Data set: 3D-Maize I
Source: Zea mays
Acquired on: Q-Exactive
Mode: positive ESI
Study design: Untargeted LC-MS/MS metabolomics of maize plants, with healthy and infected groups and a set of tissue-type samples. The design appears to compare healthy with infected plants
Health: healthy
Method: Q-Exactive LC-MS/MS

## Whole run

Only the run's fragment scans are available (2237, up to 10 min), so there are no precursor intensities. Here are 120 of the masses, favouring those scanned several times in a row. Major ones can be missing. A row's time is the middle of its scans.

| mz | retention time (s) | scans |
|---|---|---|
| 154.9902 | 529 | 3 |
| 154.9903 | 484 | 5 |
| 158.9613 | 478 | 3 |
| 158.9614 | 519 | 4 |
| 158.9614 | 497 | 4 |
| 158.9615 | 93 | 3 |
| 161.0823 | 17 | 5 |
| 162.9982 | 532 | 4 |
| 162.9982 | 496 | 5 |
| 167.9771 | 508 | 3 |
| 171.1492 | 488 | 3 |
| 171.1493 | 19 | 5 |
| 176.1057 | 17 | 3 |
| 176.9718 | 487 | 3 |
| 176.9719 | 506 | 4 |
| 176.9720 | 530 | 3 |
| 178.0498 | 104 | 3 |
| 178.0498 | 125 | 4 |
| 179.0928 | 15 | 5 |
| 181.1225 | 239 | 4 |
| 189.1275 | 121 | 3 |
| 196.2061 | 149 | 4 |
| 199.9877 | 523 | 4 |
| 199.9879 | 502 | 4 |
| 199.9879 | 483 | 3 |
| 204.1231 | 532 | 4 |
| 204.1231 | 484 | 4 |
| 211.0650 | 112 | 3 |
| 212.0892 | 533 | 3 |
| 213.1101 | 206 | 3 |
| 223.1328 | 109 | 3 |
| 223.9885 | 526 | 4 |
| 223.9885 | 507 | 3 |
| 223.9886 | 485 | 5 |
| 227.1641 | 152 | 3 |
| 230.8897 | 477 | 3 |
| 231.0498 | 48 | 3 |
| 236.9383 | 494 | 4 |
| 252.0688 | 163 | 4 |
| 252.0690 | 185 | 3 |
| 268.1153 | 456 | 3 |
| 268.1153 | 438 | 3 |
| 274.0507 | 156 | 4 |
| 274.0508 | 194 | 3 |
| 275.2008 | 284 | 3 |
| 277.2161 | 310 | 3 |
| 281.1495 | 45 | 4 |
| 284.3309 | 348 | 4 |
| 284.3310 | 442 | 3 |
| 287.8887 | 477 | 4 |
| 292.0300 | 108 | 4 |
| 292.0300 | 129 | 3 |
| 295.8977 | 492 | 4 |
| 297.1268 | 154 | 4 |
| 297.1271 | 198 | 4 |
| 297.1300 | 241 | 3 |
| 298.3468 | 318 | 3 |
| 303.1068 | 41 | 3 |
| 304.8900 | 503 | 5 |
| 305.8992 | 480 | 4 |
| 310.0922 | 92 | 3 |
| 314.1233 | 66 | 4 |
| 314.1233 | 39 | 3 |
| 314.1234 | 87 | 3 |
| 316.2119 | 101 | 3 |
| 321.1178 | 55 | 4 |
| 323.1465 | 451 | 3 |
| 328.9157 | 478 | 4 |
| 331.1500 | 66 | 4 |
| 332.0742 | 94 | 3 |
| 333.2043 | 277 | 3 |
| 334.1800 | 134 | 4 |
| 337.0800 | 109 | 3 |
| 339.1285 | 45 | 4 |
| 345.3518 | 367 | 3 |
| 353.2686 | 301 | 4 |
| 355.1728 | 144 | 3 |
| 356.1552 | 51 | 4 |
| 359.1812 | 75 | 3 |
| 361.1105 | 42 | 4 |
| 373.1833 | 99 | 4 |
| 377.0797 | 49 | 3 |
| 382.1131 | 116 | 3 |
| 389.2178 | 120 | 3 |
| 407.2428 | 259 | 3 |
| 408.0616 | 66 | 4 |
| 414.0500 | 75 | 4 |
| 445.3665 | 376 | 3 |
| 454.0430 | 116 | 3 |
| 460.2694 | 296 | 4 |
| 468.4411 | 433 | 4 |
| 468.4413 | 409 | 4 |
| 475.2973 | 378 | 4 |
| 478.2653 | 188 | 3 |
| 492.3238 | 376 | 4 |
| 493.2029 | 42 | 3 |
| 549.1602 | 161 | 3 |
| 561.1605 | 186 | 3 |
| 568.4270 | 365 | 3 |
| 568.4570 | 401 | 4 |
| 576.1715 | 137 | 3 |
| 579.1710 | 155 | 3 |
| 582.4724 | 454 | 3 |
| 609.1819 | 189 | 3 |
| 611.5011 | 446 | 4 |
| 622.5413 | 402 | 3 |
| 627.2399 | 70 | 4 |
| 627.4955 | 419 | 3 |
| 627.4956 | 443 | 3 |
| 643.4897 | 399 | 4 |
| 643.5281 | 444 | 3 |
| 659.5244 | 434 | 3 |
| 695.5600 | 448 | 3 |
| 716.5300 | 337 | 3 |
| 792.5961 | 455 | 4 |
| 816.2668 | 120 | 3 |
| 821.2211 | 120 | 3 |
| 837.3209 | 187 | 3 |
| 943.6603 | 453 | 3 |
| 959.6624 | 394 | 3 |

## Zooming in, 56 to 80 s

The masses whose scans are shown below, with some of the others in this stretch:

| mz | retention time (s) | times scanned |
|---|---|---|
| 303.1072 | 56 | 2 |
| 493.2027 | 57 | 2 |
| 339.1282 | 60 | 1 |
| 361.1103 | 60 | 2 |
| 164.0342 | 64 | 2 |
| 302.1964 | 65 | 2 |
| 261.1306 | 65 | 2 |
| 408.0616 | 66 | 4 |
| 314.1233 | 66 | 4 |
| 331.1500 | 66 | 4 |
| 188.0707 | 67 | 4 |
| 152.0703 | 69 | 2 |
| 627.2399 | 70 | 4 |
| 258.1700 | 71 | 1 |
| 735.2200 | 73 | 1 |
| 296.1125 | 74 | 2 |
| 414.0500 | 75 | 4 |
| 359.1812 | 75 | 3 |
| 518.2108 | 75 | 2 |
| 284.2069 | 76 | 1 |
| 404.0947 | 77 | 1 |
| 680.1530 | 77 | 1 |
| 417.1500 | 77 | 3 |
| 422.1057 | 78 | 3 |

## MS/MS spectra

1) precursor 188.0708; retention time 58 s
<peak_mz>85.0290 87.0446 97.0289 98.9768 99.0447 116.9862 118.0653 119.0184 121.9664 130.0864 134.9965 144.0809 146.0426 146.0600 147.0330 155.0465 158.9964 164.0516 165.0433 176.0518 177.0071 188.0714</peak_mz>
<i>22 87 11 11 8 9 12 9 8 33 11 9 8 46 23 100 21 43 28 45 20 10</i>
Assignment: Tentative composition C11H10NO2+. Much of the strong signal is not assigned to this ion.

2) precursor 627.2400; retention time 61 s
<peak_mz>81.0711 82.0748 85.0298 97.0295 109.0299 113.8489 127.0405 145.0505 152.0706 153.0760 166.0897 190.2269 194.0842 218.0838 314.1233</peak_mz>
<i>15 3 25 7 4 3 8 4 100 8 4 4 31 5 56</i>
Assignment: Tentative composition C28H39N2O14+. Confidence 0.51.
Peak assignments: 81.0711 C6H9+ | 97.0295 C5H5O2+ | 145.0505 C6H9O4+ | 152.0706 C8H10NO2+ | 194.0842 C13H10N2+• | 314.1233 C14H20NO7+

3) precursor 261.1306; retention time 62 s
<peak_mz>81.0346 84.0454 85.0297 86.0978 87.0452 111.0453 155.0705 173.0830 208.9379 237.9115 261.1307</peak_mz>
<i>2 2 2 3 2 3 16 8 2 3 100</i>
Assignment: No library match. No formula scored well.

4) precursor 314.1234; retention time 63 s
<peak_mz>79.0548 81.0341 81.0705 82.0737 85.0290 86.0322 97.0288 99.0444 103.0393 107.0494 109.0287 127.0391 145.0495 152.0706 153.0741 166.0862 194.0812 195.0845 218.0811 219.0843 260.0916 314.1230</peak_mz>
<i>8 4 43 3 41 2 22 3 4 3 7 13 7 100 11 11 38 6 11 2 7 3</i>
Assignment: Ion formula C14H20NO7+; adduct and structure open. Confidence 1.00.
Peak assignments: 79.0548 C6H7+ | 81.0705 C6H9+ | 85.0290 C4H5O2+ | 97.0288 C5H5O2+ | 109.0287 C6H5O2+ | 127.0391 C6H7O3+ | 145.0495 C6H9O4+ | 152.0706 C8H10NO2+ | 166.0862 C9H12NO2+ | 194.0812 C10H12NO3+ | 218.0811 C12H12NO3+ | 260.0916 C14H14NO4+ loss of 3 H2O | 314.1230 C14H20NO7+ (precursor)

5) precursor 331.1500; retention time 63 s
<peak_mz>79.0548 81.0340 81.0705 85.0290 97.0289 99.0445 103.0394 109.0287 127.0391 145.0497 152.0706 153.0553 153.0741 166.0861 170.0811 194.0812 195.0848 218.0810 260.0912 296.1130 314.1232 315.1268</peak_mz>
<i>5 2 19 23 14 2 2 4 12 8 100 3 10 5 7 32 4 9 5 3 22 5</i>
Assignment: Ion formula C14H23N2O7+; adduct and structure open. Confidence 1.00.
Peak assignments: 79.0548 C6H7+ | 81.0705 C6H9+ | 85.0290 C4H5O2+ | 97.0289 C5H5O2+ | 109.0287 C6H5O2+ | 127.0391 C6H7O3+ | 145.0497 C6H9O4+ | 152.0706 C8H10NO2+ | 166.0861 C9H12NO2+ | 170.0811 C8H12NO3+ | 194.0812 C10H12NO3+ | 218.0810 C12H12NO3+ | 260.0912 C14H14NO4+ | 314.1232 C14H20NO7+ loss of NH3

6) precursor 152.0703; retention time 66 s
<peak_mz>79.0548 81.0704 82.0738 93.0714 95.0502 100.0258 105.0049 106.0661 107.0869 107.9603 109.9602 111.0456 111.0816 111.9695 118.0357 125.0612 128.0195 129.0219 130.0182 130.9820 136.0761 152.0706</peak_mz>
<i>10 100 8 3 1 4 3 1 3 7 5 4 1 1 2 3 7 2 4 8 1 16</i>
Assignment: Ion formula C8H10NO2+; adduct and structure open. Confidence 0.99.
Peak assignments: 79.0548 C6H7+ loss of C2H3NO2 | 81.0704 C6H9+ loss of C2HNO2 | 152.0706 C8H10NO2+ (precursor)

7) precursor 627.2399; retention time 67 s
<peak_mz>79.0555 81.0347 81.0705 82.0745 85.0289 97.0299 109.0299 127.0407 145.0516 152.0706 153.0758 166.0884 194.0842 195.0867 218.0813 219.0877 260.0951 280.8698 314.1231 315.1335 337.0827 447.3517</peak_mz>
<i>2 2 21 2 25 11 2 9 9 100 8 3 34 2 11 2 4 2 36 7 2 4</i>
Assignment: Tentative composition C28H39N2O14+. Confidence 0.51.
Peak assignments: 81.0705 C6H9+ | 85.0289 C4H5O2+ | 152.0706 C8H10NO2+ | 194.0842 C13H10N2+• | 218.0813 C12H12NO3+ | 314.1231 C14H20NO7+ | 315.1335 C17H19N2O4+

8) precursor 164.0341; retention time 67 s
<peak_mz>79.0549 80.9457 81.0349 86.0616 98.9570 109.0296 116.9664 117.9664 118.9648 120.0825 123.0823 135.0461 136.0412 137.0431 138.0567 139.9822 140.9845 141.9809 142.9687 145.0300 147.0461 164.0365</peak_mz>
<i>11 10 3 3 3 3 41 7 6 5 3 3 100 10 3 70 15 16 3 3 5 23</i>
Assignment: Ion formula C8H6NO3+; adduct and structure open. A better scan would help confirm this. Much of the strong signal is not assigned to this ion.

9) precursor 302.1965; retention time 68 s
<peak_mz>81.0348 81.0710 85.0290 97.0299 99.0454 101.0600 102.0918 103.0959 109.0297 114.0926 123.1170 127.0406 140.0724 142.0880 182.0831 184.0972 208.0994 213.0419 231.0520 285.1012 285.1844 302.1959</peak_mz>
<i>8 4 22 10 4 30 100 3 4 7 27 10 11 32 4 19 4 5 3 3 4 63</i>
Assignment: Tentative composition C15H28NO5+. A better scan would help confirm this. Confidence 0.83.
Peak assignments: 81.0710 C6H9+ | 85.0290 C4H5O2+ | 101.0600 C5H9O2+ | 102.0918 C5H12NO+ | 109.0297 C6H5O2+ | 114.0926 C6H12NO+ | 184.0972 C9H14NO3+ | 302.1959 C15H28NO5+ (precursor)
Ranked candidates for C15H27NO5 [M+H]+: 14% CC1(C)CC(OC(=O)CCC(=O)O)CC(C)(C)N1CCO | 7% CCON1C(C)(C)CC(OC(=O)CCC(=O)O)CC1(C)C | 79% not listed

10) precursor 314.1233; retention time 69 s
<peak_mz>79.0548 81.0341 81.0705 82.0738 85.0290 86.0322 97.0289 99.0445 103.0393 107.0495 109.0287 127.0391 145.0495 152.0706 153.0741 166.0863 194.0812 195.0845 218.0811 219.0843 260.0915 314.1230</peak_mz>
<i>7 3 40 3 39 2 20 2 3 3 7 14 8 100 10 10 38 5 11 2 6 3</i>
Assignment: Ion formula C14H20NO7+; adduct and structure open. Confidence 1.00.
Peak assignments: 79.0548 C6H7+ | 81.0705 C6H9+ | 85.0290 C4H5O2+ | 97.0289 C5H5O2+ | 109.0287 C6H5O2+ | 127.0391 C6H7O3+ | 145.0495 C6H9O4+ | 152.0706 C8H10NO2+ | 166.0863 C9H12NO2+ | 194.0812 C10H12NO3+ | 218.0811 C12H12NO3+ | 260.0915 C14H14NO4+ loss of 3 H2O | 314.1230 C14H20NO7+ (precursor)

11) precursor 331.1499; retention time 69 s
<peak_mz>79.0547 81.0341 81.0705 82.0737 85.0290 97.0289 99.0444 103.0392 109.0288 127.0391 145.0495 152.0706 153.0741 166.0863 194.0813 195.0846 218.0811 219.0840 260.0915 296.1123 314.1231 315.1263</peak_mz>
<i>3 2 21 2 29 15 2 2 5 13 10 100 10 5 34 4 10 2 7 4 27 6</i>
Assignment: Ion C14H23N2O7+, likely [M+NH4]+ of C14H19NO7; structure open. Confidence 0.97.
Peak assignments: 81.0705 C6H9+ | 85.0290 C4H5O2+ | 97.0289 C5H5O2+ | 109.0288 C6H5O2+ | 127.0391 C6H7O3+ | 145.0495 C6H9O4+ | 152.0706 C8H10NO2+ | 166.0863 C9H12NO2+ | 194.0813 C10H12NO3+ | 218.0811 C12H12NO3+ | 260.0915 C14H14NO4+ | 314.1231 C14H20NO7+ loss of NH3
Ranked candidates for C14H19NO7 [M+NH4]+: 21% O=C1C2CC=CCC2C(=O)N1C1OC(CO)C(O)C(O)C1O (in silico) | 79% not listed

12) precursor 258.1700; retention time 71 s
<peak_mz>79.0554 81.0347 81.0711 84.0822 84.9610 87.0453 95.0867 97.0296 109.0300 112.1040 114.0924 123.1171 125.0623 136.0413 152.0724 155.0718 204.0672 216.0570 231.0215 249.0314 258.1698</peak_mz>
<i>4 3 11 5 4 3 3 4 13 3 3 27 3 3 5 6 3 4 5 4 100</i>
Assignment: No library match. No formula scored well. Fragments with one fitting formula: 114.0924 C6H12NO+, 97.0296 C5H5O2+.

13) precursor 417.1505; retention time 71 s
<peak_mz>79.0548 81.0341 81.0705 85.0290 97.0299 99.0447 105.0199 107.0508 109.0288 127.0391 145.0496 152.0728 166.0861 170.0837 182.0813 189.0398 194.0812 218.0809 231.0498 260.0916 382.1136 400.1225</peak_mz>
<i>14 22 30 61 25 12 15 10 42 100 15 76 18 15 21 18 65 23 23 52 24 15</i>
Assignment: Ion C17H25N2O10+, likely [M+NH4]+ of C17H21NO10; structure open. Confidence 0.95.
Peak assignments: 79.0548 C6H7+ | 81.0341 C5H5O+ | 81.0705 C6H9+ | 85.0290 C4H5O2+ | 99.0447 C5H7O2+ | 109.0288 C6H5O2+ | 127.0391 C6H7O3+ | 145.0496 C6H9O4+ | 166.0861 C9H12NO2+ | 170.0837 C11H10N2+• | 182.0813 C9H12NO3+ | 189.0398 C7H9O6+ | 194.0812 C10H12NO3+ | 218.0809 C12H12NO3+ | 231.0498 C9H11O7+ | 260.0916 C14H14NO4+ | 382.1136 C17H20NO9+ loss of H2O + NH3
Ranked candidates for C17H21NO10 [M+NH4]+: 12% O=C(O)CC(=O)OCC1OC(N2C(=O)C3CC=CCC3C2=O)C(O)C(O)C1O (in silico) | 88% not listed

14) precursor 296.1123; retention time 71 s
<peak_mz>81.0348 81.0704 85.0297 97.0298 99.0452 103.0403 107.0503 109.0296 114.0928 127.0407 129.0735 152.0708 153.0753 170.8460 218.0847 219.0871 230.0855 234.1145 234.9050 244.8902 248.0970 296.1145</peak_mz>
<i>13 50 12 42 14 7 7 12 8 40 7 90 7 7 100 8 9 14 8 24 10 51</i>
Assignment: Tentative composition C14H18NO6+.

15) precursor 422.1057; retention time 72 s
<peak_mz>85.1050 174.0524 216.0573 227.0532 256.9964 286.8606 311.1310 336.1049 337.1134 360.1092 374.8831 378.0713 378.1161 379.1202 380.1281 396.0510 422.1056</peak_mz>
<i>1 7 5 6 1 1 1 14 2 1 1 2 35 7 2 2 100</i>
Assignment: Ion C17H21NNaO10+, likely [M+Na]+ of C17H21NO10; structure open. Confidence 0.93.
Peak assignments: 174.0524 C8H9NNaO2+ | 227.0532 C8H12NaO6+ | 336.1049 C14H19NNaO7+ loss of C3H2O3 | 378.1161 C16H21NNaO8+ loss of CO2 | 422.1056 C17H21NNaO10+ (precursor)
Ranked candidates for C17H21NO10 [M+Na]+: 7% CC(=O)Nc1ccc(OC2OC(COC(=O)CC(=O)O)C(O)C(O)C2O)cc1 (in silico) | 3% O=C(O)CC(=O)OCC1OC(Oc2cc3c(cc2O)NCC3)C(O)C(O)C1O (in silico) | 90% not listed

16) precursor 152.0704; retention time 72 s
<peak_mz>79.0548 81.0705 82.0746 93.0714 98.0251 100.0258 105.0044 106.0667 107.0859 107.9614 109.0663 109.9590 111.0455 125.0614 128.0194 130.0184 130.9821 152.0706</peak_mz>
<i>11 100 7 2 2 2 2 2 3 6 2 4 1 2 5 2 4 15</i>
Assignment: Ion formula C8H10NO2+; adduct and structure open. Confidence 0.99.
Peak assignments: 79.0548 C6H7+ loss of C2H3NO2 | 81.0705 C6H9+ loss of C2HNO2 | 152.0706 C8H10NO2+ (precursor)

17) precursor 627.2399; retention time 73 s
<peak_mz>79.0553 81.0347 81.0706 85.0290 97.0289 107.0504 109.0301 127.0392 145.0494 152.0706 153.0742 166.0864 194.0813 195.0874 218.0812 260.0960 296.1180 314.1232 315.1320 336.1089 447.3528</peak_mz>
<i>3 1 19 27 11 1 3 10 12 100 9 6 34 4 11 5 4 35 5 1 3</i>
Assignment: Appears at about the same time as scan 11, and together they fit one molecule, C14H19NO7, as [M+NH4]+ there and [2M+H]+ here. The ion is then C28H39N2O14+.
Peak assignments: 81.0706 C6H9+ | 85.0290 C4H5O2+ | 97.0289 C5H5O2+ | 127.0392 C6H7O3+ | 145.0494 C6H9O4+ | 152.0706 C8H10NO2+ | 166.0864 C9H12NO2+ | 194.0813 C10H12NO3+ | 218.0812 C12H12NO3+ | 314.1232 C14H20NO7+

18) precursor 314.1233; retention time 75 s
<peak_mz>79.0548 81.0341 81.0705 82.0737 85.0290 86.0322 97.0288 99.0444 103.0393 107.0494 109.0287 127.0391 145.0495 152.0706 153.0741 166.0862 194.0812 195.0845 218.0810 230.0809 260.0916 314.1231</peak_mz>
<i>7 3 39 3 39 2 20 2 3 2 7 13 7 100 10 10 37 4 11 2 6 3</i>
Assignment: Appears at about the same time as scan 11, and the two masses fit one molecule, C14H19NO7, as [M+NH4]+ there and [M+H]+ here. The ion is then C14H20NO7+.
Peak assignments: 79.0548 C6H7+ | 81.0705 C6H9+ | 85.0290 C4H5O2+ | 97.0288 C5H5O2+ | 109.0287 C6H5O2+ | 127.0391 C6H7O3+ | 145.0495 C6H9O4+ | 152.0706 C8H10NO2+ | 166.0862 C9H12NO2+ | 194.0812 C10H12NO3+ | 218.0810 C12H12NO3+ | 260.0916 C14H14NO4+ loss of 3 H2O | 314.1231 C14H20NO7+ (precursor)

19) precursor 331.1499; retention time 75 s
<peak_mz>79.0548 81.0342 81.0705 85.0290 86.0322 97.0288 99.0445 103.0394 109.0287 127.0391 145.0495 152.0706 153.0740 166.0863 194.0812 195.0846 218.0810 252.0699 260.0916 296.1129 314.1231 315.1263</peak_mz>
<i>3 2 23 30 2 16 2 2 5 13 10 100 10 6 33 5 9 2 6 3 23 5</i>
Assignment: Ion C14H23N2O7+, likely [M+NH4]+ of C14H19NO7; structure open. Confidence 0.97.
Peak assignments: 81.0705 C6H9+ | 85.0290 C4H5O2+ | 97.0288 C5H5O2+ | 109.0287 C6H5O2+ | 127.0391 C6H7O3+ | 145.0495 C6H9O4+ | 152.0706 C8H10NO2+ | 166.0863 C9H12NO2+ | 194.0812 C10H12NO3+ | 218.0810 C12H12NO3+ | 260.0916 C14H14NO4+ | 314.1231 C14H20NO7+ loss of NH3
Ranked candidates for C14H19NO7 [M+NH4]+: 21% O=C1C2CC=CCC2C(=O)N1C1OC(CO)C(O)C(O)C1O (in silico) | 79% not listed

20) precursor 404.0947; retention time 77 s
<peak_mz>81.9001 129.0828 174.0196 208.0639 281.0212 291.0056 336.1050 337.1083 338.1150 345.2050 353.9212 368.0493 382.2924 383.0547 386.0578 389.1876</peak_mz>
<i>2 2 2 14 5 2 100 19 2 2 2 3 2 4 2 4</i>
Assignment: Ion formula C17H19NNaO9+; adduct and structure open. Another ion of the same compound would help confirm this. Confidence 0.92.

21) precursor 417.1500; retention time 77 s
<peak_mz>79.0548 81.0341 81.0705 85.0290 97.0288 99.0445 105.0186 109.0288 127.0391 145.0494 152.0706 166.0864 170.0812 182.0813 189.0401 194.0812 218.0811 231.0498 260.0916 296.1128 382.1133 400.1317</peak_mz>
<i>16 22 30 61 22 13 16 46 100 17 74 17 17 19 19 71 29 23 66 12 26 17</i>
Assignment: Ion C17H25N2O10+, likely [M+NH4]+ of C17H21NO10; structure open. Confidence 0.95.
Peak assignments: 79.0548 C6H7+ | 81.0341 C5H5O+ | 81.0705 C6H9+ | 85.0290 C4H5O2+ | 97.0288 C5H5O2+ | 99.0445 C5H7O2+ | 105.0186 C3H5O4+ | 109.0288 C6H5O2+ | 127.0391 C6H7O3+ | 145.0494 C6H9O4+ | 152.0706 C8H10NO2+ | 166.0864 C9H12NO2+ | 170.0812 C8H12NO3+ | 182.0813 C9H12NO3+ | 189.0401 C7H9O6+ | 194.0812 C10H12NO3+ | 218.0811 C12H12NO3+ | 231.0498 C9H11O7+ | 260.0916 C14H14NO4+ | 296.1128 C14H18NO6+ | 382.1133 C17H20NO9+ loss of H2O + NH3
Ranked candidates for C17H21NO10 [M+NH4]+: 12% O=C(O)CC(=O)OCC1OC(N2C(=O)C3CC=CCC3C2=O)C(O)C(O)C1O (in silico) | 88% not listed

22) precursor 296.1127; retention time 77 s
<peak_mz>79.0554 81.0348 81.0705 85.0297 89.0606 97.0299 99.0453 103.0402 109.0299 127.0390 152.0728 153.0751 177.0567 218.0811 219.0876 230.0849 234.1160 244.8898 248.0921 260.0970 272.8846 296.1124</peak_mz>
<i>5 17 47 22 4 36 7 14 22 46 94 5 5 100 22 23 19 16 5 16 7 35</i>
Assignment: Tentative composition C14H18NO6+.

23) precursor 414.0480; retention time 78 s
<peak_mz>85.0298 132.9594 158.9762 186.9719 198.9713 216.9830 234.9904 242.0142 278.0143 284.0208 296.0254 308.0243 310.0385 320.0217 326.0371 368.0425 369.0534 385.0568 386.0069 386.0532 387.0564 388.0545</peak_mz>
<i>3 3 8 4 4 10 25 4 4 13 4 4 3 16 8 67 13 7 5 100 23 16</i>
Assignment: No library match. No formula scored well. Mass differences fit CO to 386.0532, CH2O2 to 368.0425.

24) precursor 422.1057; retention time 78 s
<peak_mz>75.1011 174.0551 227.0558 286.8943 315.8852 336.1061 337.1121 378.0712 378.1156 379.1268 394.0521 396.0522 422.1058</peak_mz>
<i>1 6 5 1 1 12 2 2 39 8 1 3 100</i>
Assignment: Ion C17H21NNaO10+, likely [M+Na]+ of C17H21NO10; structure open. Confidence 0.95.
Peak assignments: 174.0551 C10H8NO2+ | 227.0558 C10H11O6+ | 336.1061 C14H19NNaO7+ loss of C3H2O3 | 378.1156 C16H21NNaO8+ loss of CO2 | 422.1058 C17H21NNaO10+ (precursor)
Ranked candidates for C17H21NO10 [M+Na]+: 7% CC(=O)Nc1ccc(OC2OC(COC(=O)CC(=O)O)C(O)C(O)C2O)cc1 (in silico) | 3% O=C(O)CC(=O)OCC1OC(Oc2cc3c(cc2O)NCC3)C(O)C(O)C1O (in silico) | 90% not listed

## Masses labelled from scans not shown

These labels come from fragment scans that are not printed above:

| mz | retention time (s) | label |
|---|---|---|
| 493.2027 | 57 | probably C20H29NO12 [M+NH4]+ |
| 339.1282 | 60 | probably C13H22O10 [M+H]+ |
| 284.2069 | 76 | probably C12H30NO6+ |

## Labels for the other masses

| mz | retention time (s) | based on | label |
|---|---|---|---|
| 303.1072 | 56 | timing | probably [M+H-2H2O]+ of the molecule that gives 339.1282 (C13H22O10) |
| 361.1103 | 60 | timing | probably [M+Na]+ of the molecule that gives 339.1282 (C13H22O10) |
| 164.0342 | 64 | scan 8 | probably C8H6NO3+ (the spectrum may be mixed) |
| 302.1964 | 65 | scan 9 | tentatively C15H28NO5+ |
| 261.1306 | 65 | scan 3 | unassigned |
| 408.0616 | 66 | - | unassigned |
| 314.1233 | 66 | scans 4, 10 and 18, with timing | probably [M+H]+ of the molecule that gives 331.1500 (C14H19NO7) |
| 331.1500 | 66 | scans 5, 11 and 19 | probably C14H19NO7 [M+NH4]+ |
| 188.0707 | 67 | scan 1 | tentatively C11H10NO2+ (the spectrum may be mixed) |
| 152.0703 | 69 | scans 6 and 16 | C8H10NO2+ |
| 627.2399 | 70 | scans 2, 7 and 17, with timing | probably [2M+H]+ of the molecule that gives 331.1500 (C14H19NO7) |
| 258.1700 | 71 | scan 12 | unassigned |
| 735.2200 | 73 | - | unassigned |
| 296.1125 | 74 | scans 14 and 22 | tentatively C14H18NO6+ |
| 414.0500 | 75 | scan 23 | unassigned |
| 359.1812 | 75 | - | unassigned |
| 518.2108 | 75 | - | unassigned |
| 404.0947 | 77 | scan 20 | probably C17H19NNaO9+ |
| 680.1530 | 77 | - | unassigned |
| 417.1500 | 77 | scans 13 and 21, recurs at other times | probably C17H21NO10 [M+NH4]+ (perhaps background, or a peak's tail) |
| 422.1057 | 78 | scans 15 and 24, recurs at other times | probably C17H21NO10 [M+Na]+ (perhaps background, or a peak's tail) |

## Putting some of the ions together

- At 60 s, 3 masses probably come from one molecule, C13H22O10: 339.1282 [M+H]+, 361.1103 [M+Na]+ and 303.1072 [M+H-2H2O]+.
- At 66 s, 3 masses probably come from one molecule, C14H19NO7: 331.1500 [M+NH4]+, 314.1233 [M+H]+ and 627.2399 [2M+H]+.